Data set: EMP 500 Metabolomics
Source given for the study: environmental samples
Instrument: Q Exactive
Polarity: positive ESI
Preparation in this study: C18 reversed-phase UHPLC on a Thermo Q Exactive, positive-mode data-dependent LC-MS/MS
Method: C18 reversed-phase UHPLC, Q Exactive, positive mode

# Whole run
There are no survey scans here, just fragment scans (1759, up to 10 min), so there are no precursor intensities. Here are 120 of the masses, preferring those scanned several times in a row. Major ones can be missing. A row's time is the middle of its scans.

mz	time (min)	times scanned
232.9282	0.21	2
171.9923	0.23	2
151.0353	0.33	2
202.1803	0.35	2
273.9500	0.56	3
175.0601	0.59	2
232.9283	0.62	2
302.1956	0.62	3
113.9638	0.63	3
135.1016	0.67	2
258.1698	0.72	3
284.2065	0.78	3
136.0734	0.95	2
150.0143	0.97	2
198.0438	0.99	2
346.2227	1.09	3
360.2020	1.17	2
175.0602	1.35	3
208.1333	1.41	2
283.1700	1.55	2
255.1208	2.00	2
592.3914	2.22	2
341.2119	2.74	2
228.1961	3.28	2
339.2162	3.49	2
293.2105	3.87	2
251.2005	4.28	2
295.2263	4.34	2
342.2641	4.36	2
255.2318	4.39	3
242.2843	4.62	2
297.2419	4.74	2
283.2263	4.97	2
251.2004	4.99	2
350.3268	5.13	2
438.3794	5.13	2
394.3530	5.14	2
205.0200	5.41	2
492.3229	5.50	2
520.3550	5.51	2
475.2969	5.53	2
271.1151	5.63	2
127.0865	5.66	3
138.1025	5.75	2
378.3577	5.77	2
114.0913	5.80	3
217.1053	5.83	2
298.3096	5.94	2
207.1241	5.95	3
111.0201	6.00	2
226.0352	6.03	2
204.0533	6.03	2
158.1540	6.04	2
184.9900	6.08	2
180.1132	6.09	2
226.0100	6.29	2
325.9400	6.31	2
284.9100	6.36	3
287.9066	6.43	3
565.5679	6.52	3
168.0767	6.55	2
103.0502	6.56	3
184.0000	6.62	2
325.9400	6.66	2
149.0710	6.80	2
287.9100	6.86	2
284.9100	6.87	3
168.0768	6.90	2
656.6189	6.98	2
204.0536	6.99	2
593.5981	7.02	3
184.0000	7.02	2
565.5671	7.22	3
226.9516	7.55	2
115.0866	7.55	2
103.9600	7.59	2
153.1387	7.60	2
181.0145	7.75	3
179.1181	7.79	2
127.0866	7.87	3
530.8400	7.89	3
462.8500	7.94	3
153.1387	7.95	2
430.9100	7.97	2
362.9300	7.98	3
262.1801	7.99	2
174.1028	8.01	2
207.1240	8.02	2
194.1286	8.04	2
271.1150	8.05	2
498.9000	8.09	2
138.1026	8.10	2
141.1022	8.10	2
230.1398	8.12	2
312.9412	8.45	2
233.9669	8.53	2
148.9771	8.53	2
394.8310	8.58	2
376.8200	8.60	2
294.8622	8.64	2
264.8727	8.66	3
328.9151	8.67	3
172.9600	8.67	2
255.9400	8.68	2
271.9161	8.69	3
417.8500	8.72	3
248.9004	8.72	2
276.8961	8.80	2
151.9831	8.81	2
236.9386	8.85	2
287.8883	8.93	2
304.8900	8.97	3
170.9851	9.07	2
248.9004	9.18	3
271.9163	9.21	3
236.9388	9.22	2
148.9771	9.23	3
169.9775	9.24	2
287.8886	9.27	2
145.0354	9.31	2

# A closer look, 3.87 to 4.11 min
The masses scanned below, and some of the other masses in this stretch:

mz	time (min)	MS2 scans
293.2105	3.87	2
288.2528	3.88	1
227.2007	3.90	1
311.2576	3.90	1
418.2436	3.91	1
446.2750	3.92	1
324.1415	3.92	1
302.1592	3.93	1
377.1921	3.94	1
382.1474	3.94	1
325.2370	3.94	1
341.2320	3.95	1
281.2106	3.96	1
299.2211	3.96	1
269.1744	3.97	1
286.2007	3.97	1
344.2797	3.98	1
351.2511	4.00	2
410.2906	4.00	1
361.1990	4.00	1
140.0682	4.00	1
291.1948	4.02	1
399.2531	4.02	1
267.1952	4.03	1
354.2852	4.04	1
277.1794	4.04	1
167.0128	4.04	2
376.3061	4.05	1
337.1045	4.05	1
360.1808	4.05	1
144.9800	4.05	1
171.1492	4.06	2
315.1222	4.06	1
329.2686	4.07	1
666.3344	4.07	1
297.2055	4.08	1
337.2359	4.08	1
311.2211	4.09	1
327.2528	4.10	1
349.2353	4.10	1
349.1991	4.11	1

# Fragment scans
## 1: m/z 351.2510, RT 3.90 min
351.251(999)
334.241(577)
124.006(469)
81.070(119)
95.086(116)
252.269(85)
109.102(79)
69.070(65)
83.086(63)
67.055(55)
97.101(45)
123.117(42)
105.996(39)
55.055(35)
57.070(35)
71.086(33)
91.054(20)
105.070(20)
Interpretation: Tentative composition C21H35O4+. This scan alone may not settle the call.

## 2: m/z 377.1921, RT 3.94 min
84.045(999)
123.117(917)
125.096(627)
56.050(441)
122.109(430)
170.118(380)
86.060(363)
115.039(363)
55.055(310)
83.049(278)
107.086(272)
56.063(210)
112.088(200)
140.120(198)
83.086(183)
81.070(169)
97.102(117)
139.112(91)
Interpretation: Tentative composition C19H30NaO6+. This scan alone may not settle the call. Confidence 0.78.
Assigned peaks:
139.112 C9H15O+
125.096 C8H13O+
123.117 C9H15+
115.039 C5H7O3+
107.086 C8H11+
97.102 C7H13+
83.086 C6H11+
83.049 C5H7O+
81.070 C6H9+
55.055 C4H7+

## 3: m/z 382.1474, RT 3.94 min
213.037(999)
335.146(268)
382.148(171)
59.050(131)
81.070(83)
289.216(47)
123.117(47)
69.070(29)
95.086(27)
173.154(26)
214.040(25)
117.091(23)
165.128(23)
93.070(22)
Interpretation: By mass alone: 81.070 C6H9+, 59.050 C3H7O+. Tentative formulas, best first: C16H25NNaO8+ 0.14. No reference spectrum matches.

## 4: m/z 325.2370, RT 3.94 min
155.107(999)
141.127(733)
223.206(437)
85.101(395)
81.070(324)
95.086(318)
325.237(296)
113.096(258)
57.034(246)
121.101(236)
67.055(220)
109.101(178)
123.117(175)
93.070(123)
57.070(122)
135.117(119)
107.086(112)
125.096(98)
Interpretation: The ion is C19H33O4+. Confidence 0.99.
Assigned peaks:
325.237 C19H33O4+ precursor
223.206 C15H27O+
155.107 C9H15O2+
141.127 C9H17O+
135.117 C10H15+
125.096 C8H13O+
123.117 C9H15+
121.101 C9H13+
113.096 C7H13O+
109.101 C8H13+
107.086 C8H11+
95.086 C7H11+
93.070 C7H9+
85.101 C6H13+
81.070 C6H9+
67.055 C5H7+
57.070 C4H9+
57.034 C3H5O+

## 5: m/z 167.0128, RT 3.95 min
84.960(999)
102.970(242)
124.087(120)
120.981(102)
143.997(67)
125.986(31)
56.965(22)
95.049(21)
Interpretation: Reads as calcium adduct ion (CaC5H7N2O2+). Confidence 0.86.

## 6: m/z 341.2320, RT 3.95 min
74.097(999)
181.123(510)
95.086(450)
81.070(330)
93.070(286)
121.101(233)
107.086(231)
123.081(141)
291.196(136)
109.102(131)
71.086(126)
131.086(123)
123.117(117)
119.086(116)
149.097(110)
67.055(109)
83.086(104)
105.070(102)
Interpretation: Tentative composition C19H33O5+. Confidence 0.76.
Assigned peaks:
291.196 C18H27O3+
181.123 C11H17O2+
149.097 C10H13O+
131.086 C10H11+
123.117 C9H15+
123.081 C8H11O+
121.101 C9H13+
119.086 C9H11+
109.102 C8H13+
107.086 C8H11+
105.070 C8H9+
95.086 C7H11+
93.070 C7H9+
83.086 C6H11+
81.070 C6H9+
71.086 C5H11+
67.055 C5H7+

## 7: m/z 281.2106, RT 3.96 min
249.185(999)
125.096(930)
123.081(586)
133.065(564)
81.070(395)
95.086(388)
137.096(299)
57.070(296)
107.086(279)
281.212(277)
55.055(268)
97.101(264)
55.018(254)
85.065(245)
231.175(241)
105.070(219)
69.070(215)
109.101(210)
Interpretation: Tentatively the lipid FA 16:3;O methyl ester (C17H28O3, [M+H]+). Confidence 0.71.
Assigned peaks:
281.212 C17H29O3+ precursor
249.185 C16H25O2+ (CH4O lost)
231.175 C16H23O+
137.096 C9H13O+
133.065 C9H9O+
125.096 C8H13O+
123.081 C8H11O+
109.101 C8H13+
107.086 C8H11+
105.070 C8H9+
97.101 C7H13+
95.086 C7H11+
85.065 C5H9O+
81.070 C6H9+
69.070 C5H9+
57.070 C4H9+
55.055 C4H7+
55.018 C3H3O+

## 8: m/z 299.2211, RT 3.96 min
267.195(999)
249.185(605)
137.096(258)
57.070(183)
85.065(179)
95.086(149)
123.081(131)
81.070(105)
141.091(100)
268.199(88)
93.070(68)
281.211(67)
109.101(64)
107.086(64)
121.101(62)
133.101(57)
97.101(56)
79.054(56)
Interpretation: The ion is C17H31O4+. Confidence 1.00.
Assigned peaks:
281.211 C17H29O3+ (H2O lost)
267.195 C16H27O3+ (CH4O lost)
249.185 C16H25O2+
141.091 C8H13O2+
137.096 C9H13O+
133.101 C10H13+
123.081 C8H11O+
121.101 C9H13+
109.101 C8H13+
107.086 C8H11+
97.101 C7H13+
95.086 C7H11+
93.070 C7H9+
85.065 C5H9O+
81.070 C6H9+
79.054 C6H7+
57.070 C4H9+

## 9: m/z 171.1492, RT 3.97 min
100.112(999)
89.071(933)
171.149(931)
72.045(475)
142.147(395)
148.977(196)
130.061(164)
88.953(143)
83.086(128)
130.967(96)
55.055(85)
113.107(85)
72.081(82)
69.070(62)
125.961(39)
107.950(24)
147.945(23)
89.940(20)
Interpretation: Likely formula C9H18N2O ([M+H]+, ion C9H19N2O+). Confidence 0.89.
Assigned peaks:
171.149 C9H19N2O+ precursor
113.107 C6H13N2+ (C3H6O lost)
100.112 C6H14N+ (C3H5NO lost)
89.071 C3H9N2O+ (C6H10 lost)
83.086 C6H11+ (C3H8N2O lost)
72.081 C4H10N+ (C5H9NO lost)
72.045 C3H6NO+ (C6H13N lost)
69.070 C5H9+
55.055 C4H7+
Chance of each structure for C9H18N2O [M+H]+:
3-Cyclohexyl-1,1-dimethylurea, CN(C)C(=O)NC1CCCCC1, p=0.32
1-Cyclohexyl-3-ethylurea, CCNC(=O)NC1CCCCC1, p=0.04
other, p=0.64

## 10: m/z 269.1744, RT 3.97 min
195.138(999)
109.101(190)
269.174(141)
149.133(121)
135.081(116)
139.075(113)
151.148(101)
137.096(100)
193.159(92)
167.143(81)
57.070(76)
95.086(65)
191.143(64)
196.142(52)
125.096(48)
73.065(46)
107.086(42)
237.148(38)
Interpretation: Likely formula C15H24O4 ([M+H]+, ion C15H25O4+). Confidence 0.91.
Assigned peaks:
269.174 C15H25O4+ precursor
195.138 C12H19O2+ (C3H6O2 lost)
193.159 C13H21O+ (C2H4O3 lost)
191.143 C13H19O+ (C2H6O3 lost)
167.143 C11H19O+
151.148 C11H19+
149.133 C11H17+
139.075 C8H11O2+
137.096 C9H13O+
135.081 C9H11O+
125.096 C8H13O+
109.101 C8H13+
107.086 C8H11+
95.086 C7H11+
73.065 C4H9O+
57.070 C4H9+

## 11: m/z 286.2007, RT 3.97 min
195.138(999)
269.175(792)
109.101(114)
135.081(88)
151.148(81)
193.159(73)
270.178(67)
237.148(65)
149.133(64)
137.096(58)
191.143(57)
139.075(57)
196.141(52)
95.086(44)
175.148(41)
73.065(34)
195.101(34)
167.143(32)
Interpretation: Appears at about the same time as scan 10, and together they fit one molecule, C15H24O4, as [M+H]+ there and [M+NH4]+ here. The ion is then C15H28NO4+.
Assigned peaks:
269.175 C15H25O4+ (NH3 lost)
237.148 C14H21O3+
195.138 C12H19O2+ (C3H9NO2 lost)
193.159 C13H21O+ (C2H7NO3 lost)
191.143 C13H19O+
175.148 C13H19+
151.148 C11H19+
149.133 C11H17+
139.075 C8H11O2+
137.096 C9H13O+
135.081 C9H11O+
109.101 C8H13+
95.086 C7H11+

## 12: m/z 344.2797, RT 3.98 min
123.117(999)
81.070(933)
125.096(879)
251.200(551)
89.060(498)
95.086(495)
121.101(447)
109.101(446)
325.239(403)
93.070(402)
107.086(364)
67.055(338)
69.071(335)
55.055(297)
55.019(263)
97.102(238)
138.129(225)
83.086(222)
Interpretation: The ion is C19H38NO4+. Confidence 1.00.
Assigned peaks:
251.200 C16H27O2+
125.096 C8H13O+
123.117 C9H15+
121.101 C9H13+
109.101 C8H13+
107.086 C8H11+
97.102 C7H13+
95.086 C7H11+
93.070 C7H9+
83.086 C6H11+
81.070 C6H9+
69.071 C5H9+
67.055 C5H7+
55.055 C4H7+
55.019 C3H3O+

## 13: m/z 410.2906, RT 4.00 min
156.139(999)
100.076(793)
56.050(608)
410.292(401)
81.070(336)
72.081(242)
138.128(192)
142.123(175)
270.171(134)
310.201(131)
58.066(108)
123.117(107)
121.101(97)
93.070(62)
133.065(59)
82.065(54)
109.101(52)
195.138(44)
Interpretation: The ion is C23H40NO5+. This scan alone may not settle the call. Confidence 0.94.
Assigned peaks:
410.292 C23H40NO5+ precursor
310.201 C17H28NO4+
270.171 C14H24NO4+
195.138 C12H19O2+
156.139 C9H18NO+
142.123 C8H16NO+
138.128 C9H16N+
133.065 C9H9O+
123.117 C9H15+
121.101 C9H13+
109.101 C8H13+
100.076 C5H10NO+
93.070 C7H9+
82.065 C5H8N+
81.070 C6H9+
72.081 C4H10N+
58.066 C3H8N+
56.050 C3H6N+

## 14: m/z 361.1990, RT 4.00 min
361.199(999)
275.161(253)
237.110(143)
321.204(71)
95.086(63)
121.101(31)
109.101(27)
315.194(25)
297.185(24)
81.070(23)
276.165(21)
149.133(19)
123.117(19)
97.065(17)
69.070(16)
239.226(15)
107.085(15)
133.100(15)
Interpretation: Tentative composition C19H30NaO5+. Another ion of the same compound would help confirm this. Confidence 0.84.
Assigned peaks:
361.199 C19H30NaO5+ precursor
315.194 C18H28NaO3+ (CH2O2 lost)
297.185 C18H26NaO2+ (CH2O2 + H2O lost)
275.161 C15H24NaO3+ (C4H6O2 lost)
237.110 C11H18NaO4+
149.133 C11H17+
133.100 C10H13+
123.117 C9H15+
121.101 C9H13+
109.101 C8H13+
107.085 C8H11+
97.065 C6H9O+
95.086 C7H11+
81.070 C6H9+
69.070 C5H9+

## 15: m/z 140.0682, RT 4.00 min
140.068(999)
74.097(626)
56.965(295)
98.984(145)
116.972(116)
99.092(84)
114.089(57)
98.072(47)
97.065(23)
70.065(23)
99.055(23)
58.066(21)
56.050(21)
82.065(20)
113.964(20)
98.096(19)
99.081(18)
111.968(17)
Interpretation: No confident formula. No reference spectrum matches.

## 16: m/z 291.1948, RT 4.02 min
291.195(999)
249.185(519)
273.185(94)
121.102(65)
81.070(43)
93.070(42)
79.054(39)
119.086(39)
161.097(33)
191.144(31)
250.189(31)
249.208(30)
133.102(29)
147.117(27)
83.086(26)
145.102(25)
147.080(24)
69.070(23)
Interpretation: The ion is C18H27O3+. Confidence 0.99.
Assigned peaks:
291.195 C18H27O3+ precursor
273.185 C18H25O2+ (H2O lost)
249.185 C16H25O2+ (C2H2O lost)
191.144 C13H19O+
161.097 C11H13O+
147.117 C11H15+
147.080 C10H11O+
145.102 C11H13+
133.102 C10H13+
121.102 C9H13+
119.086 C9H11+
93.070 C7H9+
83.086 C6H11+
81.070 C6H9+
79.054 C6H7+
69.070 C5H9+

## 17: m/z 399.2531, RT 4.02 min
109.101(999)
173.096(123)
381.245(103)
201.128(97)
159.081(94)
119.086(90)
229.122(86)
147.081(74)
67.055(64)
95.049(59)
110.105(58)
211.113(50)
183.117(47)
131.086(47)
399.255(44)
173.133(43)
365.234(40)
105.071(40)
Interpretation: Likely formula C25H34O4 ([M+H]+, ion C25H35O4+). Confidence 0.95.
Assigned peaks:
399.255 C25H35O4+ precursor
381.245 C25H33O3+ (H2O lost)
229.122 C15H17O2+
211.113 C15H15O+
201.128 C14H17O+
183.117 C14H15+
173.133 C13H17+
173.096 C12H13O+
159.081 C11H11O+
147.081 C10H11O+
131.086 C10H11+
119.086 C9H11+
109.101 C8H13+
95.049 C6H7O+
67.055 C5H7+

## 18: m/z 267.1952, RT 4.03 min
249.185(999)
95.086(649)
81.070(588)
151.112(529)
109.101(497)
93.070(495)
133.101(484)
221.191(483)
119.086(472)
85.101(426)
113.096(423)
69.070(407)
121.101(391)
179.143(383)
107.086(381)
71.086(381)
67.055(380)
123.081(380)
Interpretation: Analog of FA 18:3;O; mass difference -28.0313, -C2H4. Formula C16H26O3, [M+H]+. Reads as C2H4 fewer (chain two carbons shorter). The formula is firmer than the structure.
Assigned peaks:
249.185 C16H25O2+ (H2O lost)
179.143 C12H19O+ (C4H8O2 lost)
151.112 C10H15O+
133.101 C10H13+
123.081 C8H11O+
121.101 C9H13+
119.086 C9H11+
113.096 C7H13O+
109.101 C8H13+
107.086 C8H11+
95.086 C7H11+
93.070 C7H9+
85.101 C6H13+
81.070 C6H9+
71.086 C5H11+
69.070 C5H9+
67.055 C5H7+

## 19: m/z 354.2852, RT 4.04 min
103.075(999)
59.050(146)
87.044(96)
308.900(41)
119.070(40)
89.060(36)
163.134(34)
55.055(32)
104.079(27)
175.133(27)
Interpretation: Likely formula C17H36O6 ([M+NH4]+, ion C17H40NO6+). Confidence 0.94.
Assigned peaks:
119.070 C5H11O3+
103.075 C5H11O2+
87.044 C4H7O2+
59.050 C3H7O+
Chance of each structure for C17H36O6 [M+NH4]+:
CCCCOCCOCCOCOCCOCCOCCCC, p=0.42
other, p=0.58

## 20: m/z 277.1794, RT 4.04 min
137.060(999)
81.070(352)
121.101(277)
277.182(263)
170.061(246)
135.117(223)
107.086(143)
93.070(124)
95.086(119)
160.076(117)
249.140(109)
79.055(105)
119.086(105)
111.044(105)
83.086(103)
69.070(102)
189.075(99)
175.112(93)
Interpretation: The ion is C17H25O3+. Confidence 1.00.
Assigned peaks:
277.182 C17H25O3+ precursor
175.112 C12H15O+
137.060 C8H9O2+
135.117 C10H15+
121.101 C9H13+
119.086 C9H11+
111.044 C6H7O2+
107.086 C8H11+
95.086 C7H11+
93.070 C7H9+
83.086 C6H11+
81.070 C6H9+
79.055 C6H7+
69.070 C5H9+

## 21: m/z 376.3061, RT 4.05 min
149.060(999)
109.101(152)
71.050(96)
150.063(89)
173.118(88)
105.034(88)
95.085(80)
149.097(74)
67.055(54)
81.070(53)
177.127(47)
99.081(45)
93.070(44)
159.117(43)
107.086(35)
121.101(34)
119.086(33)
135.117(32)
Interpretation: Likely formula C20H38O5 ([M+NH4]+, ion C20H42NO5+). This scan alone may not settle the call. Confidence 0.81.
Assigned peaks:
177.127 C12H17O+
173.118 C9H17O3+
159.117 C12H15+
149.060 C9H9O2+
109.101 C8H13+
105.034 C7H5O+
99.081 C6H11O+
95.085 C7H11+
93.070 C7H9+
81.070 C6H9+
71.050 C4H7O+
67.055 C5H7+

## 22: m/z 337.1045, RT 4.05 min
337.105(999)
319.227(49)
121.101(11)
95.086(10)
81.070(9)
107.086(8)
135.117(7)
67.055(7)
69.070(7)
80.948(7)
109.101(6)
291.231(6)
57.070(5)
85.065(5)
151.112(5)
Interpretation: Likely formula C18H18O5 ([M+Na]+, ion C18H18NaO5+). This scan alone may not settle the call. Confidence 0.72.
Assigned peaks:
337.105 C18H18NaO5+ precursor
151.112 C10H15O+
135.117 C10H15+
121.101 C9H13+
109.101 C8H13+
107.086 C8H11+
95.086 C7H11+
85.065 C5H9O+
81.070 C6H9+
69.070 C5H9+
67.055 C5H7+
57.070 C4H9+

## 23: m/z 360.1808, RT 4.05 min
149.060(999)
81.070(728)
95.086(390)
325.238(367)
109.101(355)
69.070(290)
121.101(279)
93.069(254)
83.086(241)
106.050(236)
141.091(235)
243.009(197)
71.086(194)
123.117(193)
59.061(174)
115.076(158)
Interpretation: Tentative composition C20H26NO5+. Confidence 0.61.
Assigned peaks:
149.060 C9H9O2+
141.091 C8H13O2+
123.117 C9H15+
121.101 C9H13+
115.076 C6H11O2+
109.101 C8H13+
106.050 C3H8NO3+
95.086 C7H11+
93.069 C7H9+
83.086 C6H11+
81.070 C6H9+
71.086 C5H11+
69.070 C5H9+

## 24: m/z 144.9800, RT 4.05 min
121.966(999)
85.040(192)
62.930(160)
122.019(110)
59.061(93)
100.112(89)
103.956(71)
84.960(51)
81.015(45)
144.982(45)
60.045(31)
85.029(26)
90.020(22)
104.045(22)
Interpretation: No confident formula. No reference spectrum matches.

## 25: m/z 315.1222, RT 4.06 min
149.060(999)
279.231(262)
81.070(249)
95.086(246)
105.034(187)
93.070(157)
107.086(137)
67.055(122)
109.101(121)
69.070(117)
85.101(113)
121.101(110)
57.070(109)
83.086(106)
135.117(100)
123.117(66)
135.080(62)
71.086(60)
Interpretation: Appears at about the same time as scan 22, and the two masses fit one molecule, C18H18O5, as [M+Na]+ there and [M+H]+ here. [M+H]+ of C18H18O5; best candidate, uncertain: Diethylene glycol dibenzoate, O=C(OCCOCCOC(=O)c1ccccc1)c1ccccc1. Confidence 0.63.
Assigned peaks:
149.060 C9H9O2+
135.117 C10H15+
135.080 C9H11O+
121.101 C9H13+
109.101 C8H13+
107.086 C8H11+
105.034 C7H5O+
95.086 C7H11+
93.070 C7H9+
85.101 C6H13+
83.086 C6H11+
81.070 C6H9+
71.086 C5H11+
69.070 C5H9+
67.055 C5H7+
57.070 C4H9+
Chance of each structure for C18H18O5 [M+H]+:
Diethylene glycol dibenzoate, O=C(OCCOCCOC(=O)c1ccccc1)c1ccccc1, p=0.63
other, p=0.37

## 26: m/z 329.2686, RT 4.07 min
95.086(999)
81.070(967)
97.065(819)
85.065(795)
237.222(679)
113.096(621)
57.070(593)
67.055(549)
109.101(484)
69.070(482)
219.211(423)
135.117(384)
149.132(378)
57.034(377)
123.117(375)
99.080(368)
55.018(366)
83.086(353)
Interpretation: Likely formula C19H36O4 ([M+H]+, ion C19H37O4+). Confidence 0.96. Class: Glycerolipids.
Assigned peaks:
237.222 C16H29O+ (C3H8O3 lost)
219.211 C16H27+
149.132 C11H17+
135.117 C10H15+
123.117 C9H15+
113.096 C7H13O+
109.101 C8H13+
99.080 C6H11O+
97.065 C6H9O+
95.086 C7H11+
85.065 C5H9O+
83.086 C6H11+
81.070 C6H9+
69.070 C5H9+
67.055 C5H7+
57.070 C4H9+
57.034 C3H5O+
55.018 C3H3O+

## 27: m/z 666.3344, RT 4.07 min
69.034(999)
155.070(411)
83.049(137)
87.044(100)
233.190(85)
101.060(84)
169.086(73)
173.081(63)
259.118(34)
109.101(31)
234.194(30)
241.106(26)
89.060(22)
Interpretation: Likely formula C30H48O15 ([M+NH4]+, ion C30H52NO15+). Confidence 0.99.
Assigned peaks:
233.190 C16H25O+
173.081 C8H13O4+
169.086 C9H13O3+
155.070 C8H11O3+
101.060 C5H9O2+
87.044 C4H7O2+
83.049 C5H7O+
69.034 C4H5O+

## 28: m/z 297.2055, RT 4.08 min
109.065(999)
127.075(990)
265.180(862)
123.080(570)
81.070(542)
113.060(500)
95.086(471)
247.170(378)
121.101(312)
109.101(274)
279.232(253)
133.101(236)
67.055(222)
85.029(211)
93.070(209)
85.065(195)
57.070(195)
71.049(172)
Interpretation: Tentative composition C17H29O4+. Confidence 0.82.
Assigned peaks:
265.180 C16H25O3+ (CH4O lost)
247.170 C16H23O2+
133.101 C10H13+
127.075 C7H11O2+
123.080 C8H11O+
121.101 C9H13+
113.060 C6H9O2+
109.101 C8H13+
109.065 C7H9O+
95.086 C7H11+
93.070 C7H9+
85.065 C5H9O+
85.029 C4H5O2+
81.070 C6H9+
71.049 C4H7O+
67.055 C5H7+
57.070 C4H9+

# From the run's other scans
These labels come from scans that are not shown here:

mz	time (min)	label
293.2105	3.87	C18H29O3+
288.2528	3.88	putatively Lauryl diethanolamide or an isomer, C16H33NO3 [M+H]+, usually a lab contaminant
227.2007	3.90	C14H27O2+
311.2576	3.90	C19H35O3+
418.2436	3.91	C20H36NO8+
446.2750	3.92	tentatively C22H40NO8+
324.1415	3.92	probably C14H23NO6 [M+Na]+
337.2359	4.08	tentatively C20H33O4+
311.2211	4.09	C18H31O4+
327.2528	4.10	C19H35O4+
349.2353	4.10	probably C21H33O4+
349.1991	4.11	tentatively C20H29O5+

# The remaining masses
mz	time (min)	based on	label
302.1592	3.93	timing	probably [M+H]+ of the molecule that gives 324.1415 (C14H23NO6)
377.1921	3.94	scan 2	tentatively C19H30NaO6+
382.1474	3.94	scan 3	unknown
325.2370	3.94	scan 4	C19H33O4+
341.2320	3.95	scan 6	tentatively C19H33O5+
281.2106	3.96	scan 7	tentatively FA 16:3;O methyl ester, C17H28O3 [M+H]+
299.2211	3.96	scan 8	C17H31O4+
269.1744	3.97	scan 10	probably C15H24O4 [M+H]+
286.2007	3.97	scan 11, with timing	probably [M+NH4]+ of the molecule that gives 269.1744 (C15H24O4)
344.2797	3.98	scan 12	C19H38NO4+
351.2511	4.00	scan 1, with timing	tentatively C21H35O4+, though it may just be [M+Na]+ of the molecule that gives 329.2686 (C19H36O4)
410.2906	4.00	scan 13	probably C23H40NO5+
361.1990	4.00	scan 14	tentatively C19H30NaO5+
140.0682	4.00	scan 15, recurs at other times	unknown (perhaps background, or a peak's tail)
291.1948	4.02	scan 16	C18H27O3+
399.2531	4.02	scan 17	probably C25H34O4 [M+H]+
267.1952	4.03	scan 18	probably C16H26O3 [M+H]+
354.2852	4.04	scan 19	probably C17H36O6 [M+NH4]+
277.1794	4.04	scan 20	C17H25O3+
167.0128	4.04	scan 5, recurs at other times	probably a calcium adduct ion (perhaps background, or a peak's tail)
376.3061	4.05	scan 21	probably C20H38O5 [M+NH4]+
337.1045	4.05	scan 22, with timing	probably [M+Na]+ of the molecule that gives 315.1222 (tentatively Diethylene glycol dibenzoate), usually a lab contaminant
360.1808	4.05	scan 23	tentatively C20H26NO5+
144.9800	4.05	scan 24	unknown
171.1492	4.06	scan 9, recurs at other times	probably C9H18N2O [M+H]+ (perhaps background, or a peak's tail)
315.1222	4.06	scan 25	tentatively Diethylene glycol dibenzoate, C18H18O5 [M+H]+, usually a lab contaminant
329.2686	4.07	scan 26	probably C19H36O4 [M+H]+
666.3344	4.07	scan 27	probably C30H48O15 [M+NH4]+
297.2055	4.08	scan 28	tentatively C17H29O4+

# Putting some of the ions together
- At 3.92 min, 2 masses probably come from one molecule, C14H23NO6: 324.1415 [M+Na]+ and 302.1592 [M+H]+.
- At 3.97 min, 2 masses probably come from one molecule, C15H24O4: 269.1744 [M+H]+ and 286.2007 [M+NH4]+.
- At 4.06 min, 2 masses probably come from one molecule, tentatively Diethylene glycol dibenzoate (C18H18O5), usually a lab contaminant: 315.1222 [M+H]+ and 337.1045 [M+Na]+.